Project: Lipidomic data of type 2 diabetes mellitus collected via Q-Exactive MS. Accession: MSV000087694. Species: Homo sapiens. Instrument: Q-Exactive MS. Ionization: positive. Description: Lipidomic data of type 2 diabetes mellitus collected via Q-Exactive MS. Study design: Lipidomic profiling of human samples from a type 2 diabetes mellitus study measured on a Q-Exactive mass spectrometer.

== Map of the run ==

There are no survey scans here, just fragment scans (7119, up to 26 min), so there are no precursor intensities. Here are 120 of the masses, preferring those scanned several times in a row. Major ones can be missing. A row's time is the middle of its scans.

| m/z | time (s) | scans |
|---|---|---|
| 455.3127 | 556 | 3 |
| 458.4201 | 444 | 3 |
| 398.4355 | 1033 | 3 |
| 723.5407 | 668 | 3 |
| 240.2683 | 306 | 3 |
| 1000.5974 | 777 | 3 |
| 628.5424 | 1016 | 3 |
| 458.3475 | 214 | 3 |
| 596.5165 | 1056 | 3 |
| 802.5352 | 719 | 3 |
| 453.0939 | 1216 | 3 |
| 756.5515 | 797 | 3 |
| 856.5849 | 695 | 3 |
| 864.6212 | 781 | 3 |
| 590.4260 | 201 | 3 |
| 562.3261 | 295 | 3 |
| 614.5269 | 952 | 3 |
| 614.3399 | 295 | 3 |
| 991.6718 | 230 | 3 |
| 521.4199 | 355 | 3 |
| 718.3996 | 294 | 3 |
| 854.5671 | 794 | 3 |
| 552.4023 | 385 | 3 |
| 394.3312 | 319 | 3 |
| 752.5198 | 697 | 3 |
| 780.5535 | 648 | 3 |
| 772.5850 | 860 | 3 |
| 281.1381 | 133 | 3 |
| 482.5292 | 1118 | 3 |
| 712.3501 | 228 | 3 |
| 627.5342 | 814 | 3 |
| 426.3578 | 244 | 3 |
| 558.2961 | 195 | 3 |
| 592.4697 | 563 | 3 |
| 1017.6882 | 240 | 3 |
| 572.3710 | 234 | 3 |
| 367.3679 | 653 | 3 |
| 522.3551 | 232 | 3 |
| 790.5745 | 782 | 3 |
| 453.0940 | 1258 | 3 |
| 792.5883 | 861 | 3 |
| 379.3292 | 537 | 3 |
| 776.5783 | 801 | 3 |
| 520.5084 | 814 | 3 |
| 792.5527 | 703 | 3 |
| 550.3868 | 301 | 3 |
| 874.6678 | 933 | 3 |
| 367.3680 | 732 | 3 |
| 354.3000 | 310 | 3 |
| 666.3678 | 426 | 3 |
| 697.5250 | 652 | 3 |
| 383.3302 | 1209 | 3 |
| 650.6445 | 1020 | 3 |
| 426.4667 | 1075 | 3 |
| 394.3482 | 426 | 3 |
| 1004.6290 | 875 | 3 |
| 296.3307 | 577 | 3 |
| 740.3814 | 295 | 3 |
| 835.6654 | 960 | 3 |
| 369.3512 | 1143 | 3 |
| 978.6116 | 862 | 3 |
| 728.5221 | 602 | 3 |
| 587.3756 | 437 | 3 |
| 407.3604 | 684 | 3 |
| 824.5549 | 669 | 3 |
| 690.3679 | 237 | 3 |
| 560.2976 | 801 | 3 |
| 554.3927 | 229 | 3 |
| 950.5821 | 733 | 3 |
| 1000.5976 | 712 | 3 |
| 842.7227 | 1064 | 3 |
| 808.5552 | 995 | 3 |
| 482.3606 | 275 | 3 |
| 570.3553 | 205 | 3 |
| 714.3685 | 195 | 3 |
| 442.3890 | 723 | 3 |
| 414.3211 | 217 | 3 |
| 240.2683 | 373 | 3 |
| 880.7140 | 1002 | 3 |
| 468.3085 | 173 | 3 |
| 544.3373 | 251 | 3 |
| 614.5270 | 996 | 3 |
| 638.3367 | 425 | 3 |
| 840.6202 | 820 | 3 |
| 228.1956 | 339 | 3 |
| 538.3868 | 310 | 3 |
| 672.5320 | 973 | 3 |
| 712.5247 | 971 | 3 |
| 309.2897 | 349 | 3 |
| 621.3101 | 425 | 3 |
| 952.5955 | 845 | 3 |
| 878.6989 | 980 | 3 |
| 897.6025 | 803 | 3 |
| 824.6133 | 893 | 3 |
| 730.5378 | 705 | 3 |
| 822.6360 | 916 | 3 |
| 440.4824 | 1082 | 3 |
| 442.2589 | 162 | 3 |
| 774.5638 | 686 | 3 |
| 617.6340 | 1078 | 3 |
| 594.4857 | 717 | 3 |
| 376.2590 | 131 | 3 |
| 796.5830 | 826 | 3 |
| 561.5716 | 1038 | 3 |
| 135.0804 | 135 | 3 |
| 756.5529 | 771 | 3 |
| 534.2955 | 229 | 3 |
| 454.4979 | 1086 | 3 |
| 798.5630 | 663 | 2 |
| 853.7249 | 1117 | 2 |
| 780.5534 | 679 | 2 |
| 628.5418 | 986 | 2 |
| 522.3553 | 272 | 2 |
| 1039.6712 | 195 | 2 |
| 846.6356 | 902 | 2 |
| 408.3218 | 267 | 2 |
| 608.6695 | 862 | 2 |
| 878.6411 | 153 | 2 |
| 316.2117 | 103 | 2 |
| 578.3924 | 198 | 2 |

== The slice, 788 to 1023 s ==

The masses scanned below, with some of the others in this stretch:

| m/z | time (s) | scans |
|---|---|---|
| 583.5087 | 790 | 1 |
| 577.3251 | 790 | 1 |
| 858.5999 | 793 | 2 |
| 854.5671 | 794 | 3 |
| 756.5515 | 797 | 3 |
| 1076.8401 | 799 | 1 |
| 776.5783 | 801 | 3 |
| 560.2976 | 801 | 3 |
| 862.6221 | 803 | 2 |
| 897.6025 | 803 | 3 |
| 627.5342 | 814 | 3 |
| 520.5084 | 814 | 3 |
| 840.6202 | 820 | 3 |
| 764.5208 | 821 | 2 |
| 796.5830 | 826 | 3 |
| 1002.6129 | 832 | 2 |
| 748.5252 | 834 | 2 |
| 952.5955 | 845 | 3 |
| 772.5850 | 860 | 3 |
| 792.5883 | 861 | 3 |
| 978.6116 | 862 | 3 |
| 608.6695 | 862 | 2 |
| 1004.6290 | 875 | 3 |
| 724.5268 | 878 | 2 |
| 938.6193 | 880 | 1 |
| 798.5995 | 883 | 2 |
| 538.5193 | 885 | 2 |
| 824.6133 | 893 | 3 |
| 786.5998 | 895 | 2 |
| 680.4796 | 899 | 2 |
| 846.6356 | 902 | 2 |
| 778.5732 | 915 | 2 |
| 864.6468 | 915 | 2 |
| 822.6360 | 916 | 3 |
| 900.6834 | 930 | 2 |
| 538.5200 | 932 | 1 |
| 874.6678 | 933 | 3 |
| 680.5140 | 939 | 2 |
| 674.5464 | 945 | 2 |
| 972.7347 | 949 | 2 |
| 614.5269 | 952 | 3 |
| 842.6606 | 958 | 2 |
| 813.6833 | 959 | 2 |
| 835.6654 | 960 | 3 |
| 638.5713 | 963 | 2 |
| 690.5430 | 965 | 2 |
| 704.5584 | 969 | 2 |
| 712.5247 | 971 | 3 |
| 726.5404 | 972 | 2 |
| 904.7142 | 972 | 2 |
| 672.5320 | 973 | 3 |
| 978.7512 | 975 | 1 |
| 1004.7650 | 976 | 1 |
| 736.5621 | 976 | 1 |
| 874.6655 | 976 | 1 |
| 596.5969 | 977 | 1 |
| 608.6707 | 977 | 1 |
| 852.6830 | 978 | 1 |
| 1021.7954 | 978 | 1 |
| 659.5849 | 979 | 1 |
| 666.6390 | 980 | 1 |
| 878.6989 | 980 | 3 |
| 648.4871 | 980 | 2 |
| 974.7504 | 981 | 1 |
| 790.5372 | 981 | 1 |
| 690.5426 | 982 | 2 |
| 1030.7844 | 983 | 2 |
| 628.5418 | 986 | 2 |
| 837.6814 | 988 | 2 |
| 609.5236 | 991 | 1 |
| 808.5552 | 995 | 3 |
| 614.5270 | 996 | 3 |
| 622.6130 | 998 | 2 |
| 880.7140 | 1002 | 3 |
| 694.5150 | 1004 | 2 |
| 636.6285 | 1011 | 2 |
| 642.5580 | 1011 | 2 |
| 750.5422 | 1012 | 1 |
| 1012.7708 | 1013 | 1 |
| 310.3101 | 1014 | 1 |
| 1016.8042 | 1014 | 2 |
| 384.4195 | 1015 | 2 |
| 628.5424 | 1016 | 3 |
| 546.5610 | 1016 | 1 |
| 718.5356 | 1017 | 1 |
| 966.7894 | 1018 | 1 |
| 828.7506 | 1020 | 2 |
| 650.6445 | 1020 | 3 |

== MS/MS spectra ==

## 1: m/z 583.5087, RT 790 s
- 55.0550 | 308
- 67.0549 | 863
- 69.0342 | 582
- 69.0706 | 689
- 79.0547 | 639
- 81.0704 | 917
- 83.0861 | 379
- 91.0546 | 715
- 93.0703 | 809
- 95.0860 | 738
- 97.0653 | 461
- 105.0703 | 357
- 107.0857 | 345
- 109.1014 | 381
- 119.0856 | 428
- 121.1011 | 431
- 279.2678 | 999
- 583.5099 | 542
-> Fragments with one fitting formula: 121.1011 C9H13+, 119.0856 C9H11+, 109.1014 C8H13+, 107.0857 C8H11+, 105.0703 C8H9+, 97.0653 C6H9O+, 95.0860 C7H11+, 93.0703 C7H9+, 91.0546 C7H7+, 83.0861 C6H11+, 81.0704 C6H9+, 79.0547 C6H7+, 69.0706 C5H9+, 69.0342 C4H5O+, 67.0549 C5H7+.

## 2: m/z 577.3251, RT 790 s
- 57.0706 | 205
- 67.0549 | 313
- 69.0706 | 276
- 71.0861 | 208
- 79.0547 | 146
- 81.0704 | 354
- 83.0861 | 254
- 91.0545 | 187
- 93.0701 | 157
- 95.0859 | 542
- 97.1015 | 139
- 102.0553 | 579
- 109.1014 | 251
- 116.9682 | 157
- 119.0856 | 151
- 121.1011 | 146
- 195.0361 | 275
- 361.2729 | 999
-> Tentative composition C27H50N2O9P+. This ion alone may not settle the call.
Peak formulas, by exact mass:
  57.0706 = C4H9+
  67.0549 = C5H7+
  69.0706 = C5H9+
  71.0861 = C5H11+
  79.0547 = C6H7+
  81.0704 = C6H9+
  83.0861 = C6H11+
  91.0545 = C7H7+
  93.0701 = C7H9+
  95.0859 = C7H11+
  97.1015 = C7H13+
  102.0553 = C4H8NO2+
  109.1014 = C8H13+
  119.0856 = C9H11+
  121.1011 = C9H13+

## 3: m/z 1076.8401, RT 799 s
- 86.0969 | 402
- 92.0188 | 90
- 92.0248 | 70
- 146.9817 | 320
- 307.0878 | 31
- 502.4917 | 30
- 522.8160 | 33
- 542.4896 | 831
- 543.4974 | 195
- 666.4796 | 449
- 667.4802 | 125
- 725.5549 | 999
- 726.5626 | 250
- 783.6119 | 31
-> Fragments with one fitting formula: 92.0248 C4H2N3+, 86.0969 C5H12N+.

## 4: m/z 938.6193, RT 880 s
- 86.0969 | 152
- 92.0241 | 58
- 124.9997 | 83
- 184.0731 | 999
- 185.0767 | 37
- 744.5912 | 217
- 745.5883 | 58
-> Fragments with one fitting formula: 92.0241 C4H2N3+, 86.0969 C5H12N+.

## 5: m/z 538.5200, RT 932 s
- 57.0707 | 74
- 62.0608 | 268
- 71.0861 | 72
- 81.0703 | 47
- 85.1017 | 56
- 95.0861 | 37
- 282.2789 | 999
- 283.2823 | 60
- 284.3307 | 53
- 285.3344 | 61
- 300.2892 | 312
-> Ion C34H68NO3+, likely [M+H]+ of C34H67NO3; structure open.

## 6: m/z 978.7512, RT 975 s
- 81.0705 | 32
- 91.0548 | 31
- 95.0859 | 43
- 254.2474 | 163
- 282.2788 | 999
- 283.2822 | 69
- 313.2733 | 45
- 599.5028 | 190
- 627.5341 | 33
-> Tentative composition C57H105NO9P+.

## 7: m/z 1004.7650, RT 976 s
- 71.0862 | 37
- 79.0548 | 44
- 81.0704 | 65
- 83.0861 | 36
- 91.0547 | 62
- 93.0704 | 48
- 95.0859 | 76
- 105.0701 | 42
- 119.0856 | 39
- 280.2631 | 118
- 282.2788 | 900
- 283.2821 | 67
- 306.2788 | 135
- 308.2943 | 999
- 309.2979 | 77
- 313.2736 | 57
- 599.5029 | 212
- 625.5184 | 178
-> Tentative composition C59H107NO9P+.

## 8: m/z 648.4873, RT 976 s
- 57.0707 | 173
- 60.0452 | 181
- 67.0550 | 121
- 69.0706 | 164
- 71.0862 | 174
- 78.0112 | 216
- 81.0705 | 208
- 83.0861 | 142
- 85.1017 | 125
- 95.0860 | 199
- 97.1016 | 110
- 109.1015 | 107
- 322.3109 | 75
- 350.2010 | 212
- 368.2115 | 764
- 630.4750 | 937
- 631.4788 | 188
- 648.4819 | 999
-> Fragments with one fitting formula: 109.1015 C8H13+, 97.1016 C7H13+, 95.0860 C7H11+, 85.1017 C6H13+, 83.0861 C6H11+, 81.0705 C6H9+, 71.0862 C5H11+, 69.0706 C5H9+, 67.0550 C5H7+.

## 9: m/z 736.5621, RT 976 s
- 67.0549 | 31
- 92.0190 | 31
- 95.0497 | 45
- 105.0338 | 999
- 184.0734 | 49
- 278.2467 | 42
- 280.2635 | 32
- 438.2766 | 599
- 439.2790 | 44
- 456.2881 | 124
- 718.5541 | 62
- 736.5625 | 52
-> Tentative composition C41H80NNaO6P+. This ion alone may not settle the call.
Peak formulas, by exact mass:
  95.0497 = C6H7O+
  105.0338 = C7H5O+
  278.2467 = C16H33NNaO+
  438.2766 = C22H42NNaO4P+
  456.2881 = C24H43NO5P+
  718.5541 = C41H78NNaO5P+ loss of H2O
  736.5625 = precursor

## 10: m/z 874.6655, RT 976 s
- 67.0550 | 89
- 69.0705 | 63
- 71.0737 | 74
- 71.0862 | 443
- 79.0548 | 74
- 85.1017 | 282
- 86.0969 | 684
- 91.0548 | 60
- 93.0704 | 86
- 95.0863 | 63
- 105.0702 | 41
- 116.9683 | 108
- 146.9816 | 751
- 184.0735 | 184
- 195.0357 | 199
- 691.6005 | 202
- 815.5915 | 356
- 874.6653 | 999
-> Tentative composition C50H94NNaO7P+.
Peak formulas, by exact mass:
  67.0550 = C5H7+
  69.0705 = C5H9+
  71.0862 = C5H11+
  79.0548 = C6H7+
  85.1017 = C6H13+
  86.0969 = C5H12N+
  91.0548 = C7H7+
  93.0704 = C7H9+
  95.0863 = C7H11+
  105.0702 = C8H9+
  146.9816 = C2H5NaO4P+
  874.6653 = precursor

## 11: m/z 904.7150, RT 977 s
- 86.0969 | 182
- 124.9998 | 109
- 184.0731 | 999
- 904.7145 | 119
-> Ion C54H99NO7P+, likely [M+H]+ of C54H98NO7P; structure open.
Peak formulas, by exact mass:
  86.0969 = C5H12N+
  124.9998 = C2H6O4P+
  184.0731 = C5H15NO4P+
  904.7145 = precursor

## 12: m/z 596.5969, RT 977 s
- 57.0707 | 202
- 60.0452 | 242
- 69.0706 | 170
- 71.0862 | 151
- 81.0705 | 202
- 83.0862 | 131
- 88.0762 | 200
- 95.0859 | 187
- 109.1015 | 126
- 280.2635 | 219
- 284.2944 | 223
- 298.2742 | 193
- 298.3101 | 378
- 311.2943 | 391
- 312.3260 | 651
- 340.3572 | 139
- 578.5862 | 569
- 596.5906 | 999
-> Fragments with one fitting formula: 109.1015 C8H13+, 95.0859 C7H11+, 88.0762 C4H10NO+, 83.0862 C6H11+, 81.0705 C6H9+, 71.0862 C5H11+, 69.0706 C5H9+.

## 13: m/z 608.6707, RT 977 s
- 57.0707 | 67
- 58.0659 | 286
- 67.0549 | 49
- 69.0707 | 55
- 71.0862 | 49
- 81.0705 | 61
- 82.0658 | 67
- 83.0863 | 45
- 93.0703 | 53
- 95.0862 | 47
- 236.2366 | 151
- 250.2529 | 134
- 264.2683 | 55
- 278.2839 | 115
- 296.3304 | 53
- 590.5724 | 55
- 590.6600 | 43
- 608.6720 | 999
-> Fragments with one fitting formula: 95.0862 C7H11+, 93.0703 C7H9+, 82.0658 C5H8N+, 81.0705 C6H9+, 71.0862 C5H11+, 67.0549 C5H7+.

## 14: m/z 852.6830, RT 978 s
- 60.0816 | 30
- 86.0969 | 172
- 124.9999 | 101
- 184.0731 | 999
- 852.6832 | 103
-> Level 3: PC O-42:4 | C50H94NO7P | [M+H]+. Only the total of carbons and double bonds is known.
Peak formulas, by exact mass:
  86.0969 = C5H12N+
  124.9999 = C2H6O4P+
  184.0731 = C5H15NO4P+
  852.6832 = precursor

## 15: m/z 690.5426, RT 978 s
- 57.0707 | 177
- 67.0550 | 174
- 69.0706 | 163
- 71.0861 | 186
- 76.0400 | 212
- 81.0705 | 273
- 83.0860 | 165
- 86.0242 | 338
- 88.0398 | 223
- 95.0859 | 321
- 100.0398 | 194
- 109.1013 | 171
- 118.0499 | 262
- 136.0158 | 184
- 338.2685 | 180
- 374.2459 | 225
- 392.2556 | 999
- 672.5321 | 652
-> Fragments with one fitting formula: 118.0499 C4H8NO3+, 109.1013 C8H13+, 100.0398 C4H6NO2+, 95.0859 C7H11+, 88.0398 C3H6NO2+, 86.0242 C3H4NO2+, 83.0860 C6H11+, 81.0705 C6H9+, 76.0400 C2H6NO2+, 71.0861 C5H11+, 69.0706 C5H9+.

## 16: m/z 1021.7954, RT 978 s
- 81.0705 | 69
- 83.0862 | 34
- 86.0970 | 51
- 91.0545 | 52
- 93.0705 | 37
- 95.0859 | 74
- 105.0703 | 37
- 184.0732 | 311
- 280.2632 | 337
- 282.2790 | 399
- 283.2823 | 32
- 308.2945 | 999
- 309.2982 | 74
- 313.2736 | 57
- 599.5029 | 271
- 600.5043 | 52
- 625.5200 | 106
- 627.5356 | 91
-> Fragments with one fitting formula: 95.0859 C7H11+, 91.0545 C7H7+, 86.0970 C5H12N+, 81.0705 C6H9+.

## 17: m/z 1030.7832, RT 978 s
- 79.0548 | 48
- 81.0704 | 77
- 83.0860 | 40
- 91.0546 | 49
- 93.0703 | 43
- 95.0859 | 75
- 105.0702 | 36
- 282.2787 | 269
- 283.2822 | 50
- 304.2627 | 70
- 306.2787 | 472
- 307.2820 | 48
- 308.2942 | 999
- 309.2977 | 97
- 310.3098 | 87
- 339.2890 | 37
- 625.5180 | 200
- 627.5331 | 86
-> Tentative composition C61H109NO9P+.

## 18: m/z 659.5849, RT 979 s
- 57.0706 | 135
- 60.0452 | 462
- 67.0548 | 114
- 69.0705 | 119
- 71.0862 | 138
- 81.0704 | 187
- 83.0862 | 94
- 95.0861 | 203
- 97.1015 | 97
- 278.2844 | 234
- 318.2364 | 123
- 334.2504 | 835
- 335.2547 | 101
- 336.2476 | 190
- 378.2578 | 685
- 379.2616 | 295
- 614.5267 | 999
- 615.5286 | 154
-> Fragments with one fitting formula: 97.1015 C7H13+, 95.0861 C7H11+, 83.0862 C6H11+, 81.0704 C6H9+, 71.0862 C5H11+, 69.0705 C5H9+, 67.0548 C5H7+.

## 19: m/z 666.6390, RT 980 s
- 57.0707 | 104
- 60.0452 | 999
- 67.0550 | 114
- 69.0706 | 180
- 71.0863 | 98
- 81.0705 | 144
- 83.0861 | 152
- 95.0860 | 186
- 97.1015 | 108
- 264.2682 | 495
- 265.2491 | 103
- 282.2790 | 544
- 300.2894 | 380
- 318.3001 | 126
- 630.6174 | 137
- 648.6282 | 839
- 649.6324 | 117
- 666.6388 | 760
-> Tentatively the lipid Cer 42:1;O3 (C42H83NO4, [M+H]+).
Peak formulas, by exact mass:
  57.0707 = C4H9+
  60.0452 = C2H6NO+
  67.0550 = C5H7+
  69.0706 = C5H9+
  71.0863 = C5H11+
  81.0705 = C6H9+
  83.0861 = C6H11+
  95.0860 = C7H11+
  97.1015 = C7H13+
  282.2790 = C18H36NO+
  318.3001 = C18H40NO3+
  666.6388 = precursor

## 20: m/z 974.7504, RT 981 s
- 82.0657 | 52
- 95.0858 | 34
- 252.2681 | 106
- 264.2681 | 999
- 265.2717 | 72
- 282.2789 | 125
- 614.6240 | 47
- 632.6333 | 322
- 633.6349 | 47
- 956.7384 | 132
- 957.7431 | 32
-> Composition C54H104NO13+; not identified further.

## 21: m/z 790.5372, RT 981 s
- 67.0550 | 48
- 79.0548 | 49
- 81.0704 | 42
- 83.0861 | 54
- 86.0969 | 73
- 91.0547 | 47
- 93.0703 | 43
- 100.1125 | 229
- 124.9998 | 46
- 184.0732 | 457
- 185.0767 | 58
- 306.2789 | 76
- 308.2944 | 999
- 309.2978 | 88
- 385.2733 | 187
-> Composition C45H77NO8P+; not identified further.

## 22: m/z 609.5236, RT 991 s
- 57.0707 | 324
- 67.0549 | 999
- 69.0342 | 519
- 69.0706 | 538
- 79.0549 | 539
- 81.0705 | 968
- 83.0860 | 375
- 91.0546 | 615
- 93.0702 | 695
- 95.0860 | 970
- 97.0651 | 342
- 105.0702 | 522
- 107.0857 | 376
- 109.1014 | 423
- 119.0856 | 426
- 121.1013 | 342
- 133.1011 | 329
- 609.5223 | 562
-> Fragments with one fitting formula: 133.1011 C10H13+, 121.1013 C9H13+, 119.0856 C9H11+, 109.1014 C8H13+, 107.0857 C8H11+, 105.0702 C8H9+, 97.0651 C6H9O+, 95.0860 C7H11+, 93.0702 C7H9+, 91.0546 C7H7+, 83.0860 C6H11+, 81.0705 C6H9+, 79.0549 C6H7+, 69.0706 C5H9+, 69.0342 C4H5O+, 67.0549 C5H7+.

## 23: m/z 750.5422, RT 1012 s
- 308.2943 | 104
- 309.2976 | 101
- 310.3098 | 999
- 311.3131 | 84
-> Tentative composition C43H77NO7P+.

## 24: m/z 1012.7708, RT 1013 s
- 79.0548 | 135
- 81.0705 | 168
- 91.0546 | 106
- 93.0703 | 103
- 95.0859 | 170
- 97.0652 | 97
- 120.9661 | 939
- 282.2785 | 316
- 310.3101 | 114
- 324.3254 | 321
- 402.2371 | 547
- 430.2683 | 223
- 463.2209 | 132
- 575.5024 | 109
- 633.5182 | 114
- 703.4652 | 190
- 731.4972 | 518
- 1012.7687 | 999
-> Fragments with one fitting formula: 97.0652 C6H9O+, 95.0859 C7H11+, 93.0703 C7H9+, 91.0546 C7H7+, 81.0705 C6H9+, 79.0548 C6H7+.

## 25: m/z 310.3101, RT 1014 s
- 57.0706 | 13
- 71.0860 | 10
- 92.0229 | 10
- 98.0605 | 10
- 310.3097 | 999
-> Ion C20H40NO+, likely [M+H]+ of C20H39NO; structure open.
Possible structures (probability):
  1-Hexadecanoylpyrrolidine, CCCCCCCCCCCCCCCC(=O)N1CCCC1 as [M+H]+ (0.33)
  6-(tetradecylamino)hexanoic acid, CCCCCCCCCCCCCCNCCCCCC(=O)O as [M+H-H2O]+ (0.04)
  something else (0.63)
Peak formulas, by exact mass:
  57.0706 = C4H9+
  71.0860 = C5H11+
  98.0605 = C5H8NO+
  310.3097 = precursor

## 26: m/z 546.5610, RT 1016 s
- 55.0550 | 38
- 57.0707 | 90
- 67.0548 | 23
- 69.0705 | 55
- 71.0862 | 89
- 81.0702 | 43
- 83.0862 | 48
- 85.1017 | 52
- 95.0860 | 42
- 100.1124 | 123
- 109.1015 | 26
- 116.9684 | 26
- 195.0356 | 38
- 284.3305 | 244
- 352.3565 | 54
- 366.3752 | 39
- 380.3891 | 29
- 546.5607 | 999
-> Ion C37H72NO+, likely [M+H]+ of C37H71NO; structure open.
Peak formulas, by exact mass:
  55.0550 = C4H7+
  57.0707 = C4H9+
  67.0548 = C5H7+
  69.0705 = C5H9+
  71.0862 = C5H11+
  81.0702 = C6H9+
  83.0862 = C6H11+
  85.1017 = C6H13+
  95.0860 = C7H11+
  100.1124 = C6H14N+
  109.1015 = C8H13+
  366.3752 = C24H48NO+
  380.3891 = C25H50NO+
  546.5607 = precursor

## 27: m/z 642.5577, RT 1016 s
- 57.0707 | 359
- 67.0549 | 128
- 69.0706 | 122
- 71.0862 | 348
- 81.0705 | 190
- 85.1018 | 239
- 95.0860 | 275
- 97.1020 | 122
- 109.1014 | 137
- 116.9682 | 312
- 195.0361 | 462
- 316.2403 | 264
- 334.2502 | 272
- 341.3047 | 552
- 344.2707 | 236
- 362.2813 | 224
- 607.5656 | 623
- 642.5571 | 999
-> Fragments with one fitting formula: 109.1014 C8H13+, 97.1020 C7H13+, 95.0860 C7H11+, 85.1018 C6H13+, 81.0705 C6H9+, 71.0862 C5H11+, 69.0706 C5H9+, 67.0549 C5H7+.

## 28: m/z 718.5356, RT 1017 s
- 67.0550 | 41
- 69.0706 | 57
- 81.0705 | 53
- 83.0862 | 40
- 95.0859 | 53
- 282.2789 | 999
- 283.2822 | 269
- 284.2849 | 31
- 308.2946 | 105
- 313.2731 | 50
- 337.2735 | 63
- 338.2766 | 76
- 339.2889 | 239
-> Tentative composition C39H77NO8P+.

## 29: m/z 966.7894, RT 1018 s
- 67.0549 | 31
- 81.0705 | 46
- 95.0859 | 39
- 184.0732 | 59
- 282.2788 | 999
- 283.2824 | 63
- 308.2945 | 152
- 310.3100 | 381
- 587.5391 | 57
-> Tentative composition C57H109NO8P+.

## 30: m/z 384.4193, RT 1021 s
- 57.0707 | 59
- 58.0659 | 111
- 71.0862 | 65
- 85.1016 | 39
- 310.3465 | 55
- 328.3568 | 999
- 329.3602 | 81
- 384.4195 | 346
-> Composition C25H54NO+; not identified further.

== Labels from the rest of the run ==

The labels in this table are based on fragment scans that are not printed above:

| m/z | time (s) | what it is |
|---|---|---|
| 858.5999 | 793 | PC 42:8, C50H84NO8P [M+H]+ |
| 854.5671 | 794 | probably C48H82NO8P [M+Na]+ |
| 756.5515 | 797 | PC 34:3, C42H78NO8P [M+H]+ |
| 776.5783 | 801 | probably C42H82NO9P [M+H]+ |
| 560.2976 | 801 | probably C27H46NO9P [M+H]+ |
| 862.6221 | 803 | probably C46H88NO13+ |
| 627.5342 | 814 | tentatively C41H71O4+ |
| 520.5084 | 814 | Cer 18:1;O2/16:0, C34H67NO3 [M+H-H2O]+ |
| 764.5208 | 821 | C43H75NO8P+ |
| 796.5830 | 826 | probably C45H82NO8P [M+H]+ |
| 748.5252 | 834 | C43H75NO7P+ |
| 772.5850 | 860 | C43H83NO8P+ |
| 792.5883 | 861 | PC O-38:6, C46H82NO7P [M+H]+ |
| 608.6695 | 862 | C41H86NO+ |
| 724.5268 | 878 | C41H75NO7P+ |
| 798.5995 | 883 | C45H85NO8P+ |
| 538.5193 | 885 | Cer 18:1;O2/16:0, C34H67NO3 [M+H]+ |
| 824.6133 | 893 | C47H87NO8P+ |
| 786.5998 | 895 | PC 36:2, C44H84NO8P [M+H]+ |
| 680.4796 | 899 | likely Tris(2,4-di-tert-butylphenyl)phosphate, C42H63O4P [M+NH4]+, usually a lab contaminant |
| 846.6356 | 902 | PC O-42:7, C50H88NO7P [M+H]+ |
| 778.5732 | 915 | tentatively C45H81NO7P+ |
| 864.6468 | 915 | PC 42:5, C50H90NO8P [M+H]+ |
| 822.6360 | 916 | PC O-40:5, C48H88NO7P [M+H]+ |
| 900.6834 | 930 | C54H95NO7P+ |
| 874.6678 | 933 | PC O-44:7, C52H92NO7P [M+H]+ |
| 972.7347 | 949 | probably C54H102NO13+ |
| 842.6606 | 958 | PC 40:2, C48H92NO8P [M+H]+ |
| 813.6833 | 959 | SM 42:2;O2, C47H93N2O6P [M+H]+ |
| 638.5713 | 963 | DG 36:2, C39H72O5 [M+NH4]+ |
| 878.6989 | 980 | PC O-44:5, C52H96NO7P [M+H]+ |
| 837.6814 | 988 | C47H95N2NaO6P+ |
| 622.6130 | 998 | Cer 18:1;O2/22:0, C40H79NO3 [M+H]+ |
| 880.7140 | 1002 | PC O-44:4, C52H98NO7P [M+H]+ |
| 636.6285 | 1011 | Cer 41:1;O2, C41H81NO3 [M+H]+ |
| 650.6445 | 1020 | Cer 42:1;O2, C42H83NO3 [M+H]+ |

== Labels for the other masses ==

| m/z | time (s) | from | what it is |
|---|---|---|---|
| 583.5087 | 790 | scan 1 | not assigned |
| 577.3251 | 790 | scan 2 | tentatively C27H50N2O9P+ |
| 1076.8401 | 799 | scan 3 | not assigned |
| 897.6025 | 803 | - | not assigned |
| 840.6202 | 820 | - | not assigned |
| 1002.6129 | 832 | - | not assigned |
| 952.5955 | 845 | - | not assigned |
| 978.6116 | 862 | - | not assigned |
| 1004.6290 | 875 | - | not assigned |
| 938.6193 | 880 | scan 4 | not assigned |
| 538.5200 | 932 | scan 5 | probably C34H67NO3 [M+H]+ |
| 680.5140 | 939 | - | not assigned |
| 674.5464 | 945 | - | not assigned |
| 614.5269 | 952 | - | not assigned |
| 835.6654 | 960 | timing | probably [M+Na]+ of the molecule that gives 813.6833 (SM 42:2;O2) |
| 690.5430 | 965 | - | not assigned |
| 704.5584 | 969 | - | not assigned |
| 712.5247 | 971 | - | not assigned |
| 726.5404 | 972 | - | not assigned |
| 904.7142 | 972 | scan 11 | probably C54H98NO7P [M+H]+ |
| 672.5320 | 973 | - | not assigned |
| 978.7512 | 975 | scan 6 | tentatively C57H105NO9P+ |
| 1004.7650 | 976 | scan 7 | tentatively C59H107NO9P+ |
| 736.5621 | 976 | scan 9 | tentatively C41H80NNaO6P+ |
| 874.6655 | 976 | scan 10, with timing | probably [M+Na]+ of the molecule that gives 852.6830 (PC O-42:4) |
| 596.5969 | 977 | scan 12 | not assigned |
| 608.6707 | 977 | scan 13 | not assigned |
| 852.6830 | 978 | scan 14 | PC O-42:4, C50H94NO7P [M+H]+ |
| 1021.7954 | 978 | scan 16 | not assigned |
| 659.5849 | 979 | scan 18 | not assigned |
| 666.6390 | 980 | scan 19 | tentatively Cer 42:1;O3, C42H83NO4 [M+H]+ |
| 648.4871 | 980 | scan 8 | not assigned |
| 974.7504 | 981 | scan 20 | probably C54H104NO13+ |
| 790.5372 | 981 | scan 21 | probably C45H77NO8P+ |
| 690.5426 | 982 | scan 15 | not assigned |
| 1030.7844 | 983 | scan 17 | tentatively C61H109NO9P+ |
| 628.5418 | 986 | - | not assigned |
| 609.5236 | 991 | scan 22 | not assigned |
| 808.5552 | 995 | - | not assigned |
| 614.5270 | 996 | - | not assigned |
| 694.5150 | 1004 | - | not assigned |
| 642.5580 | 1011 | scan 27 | not assigned |
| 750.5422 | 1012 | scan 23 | tentatively C43H77NO7P+ |
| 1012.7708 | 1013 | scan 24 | not assigned |
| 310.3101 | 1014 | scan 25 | probably C20H39NO [M+H]+ |
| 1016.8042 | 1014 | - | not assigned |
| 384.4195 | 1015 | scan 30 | probably C25H54NO+ |
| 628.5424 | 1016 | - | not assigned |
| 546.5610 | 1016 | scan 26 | probably C37H71NO [M+H]+ |
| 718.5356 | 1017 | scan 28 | tentatively C39H77NO8P+ |
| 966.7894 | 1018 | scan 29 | tentatively C57H109NO8P+ |
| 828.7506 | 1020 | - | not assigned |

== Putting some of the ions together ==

- At 959 s, 2 masses probably come from one molecule, SM 42:2;O2 (C47H93N2O6P): 813.6833 [M+H]+ and 835.6654 [M+Na]+.
- At 978 s, 2 masses probably come from one molecule, PC O-42:4 (C50H94NO7P): 852.6830 [M+H]+ and 874.6655 [M+Na]+.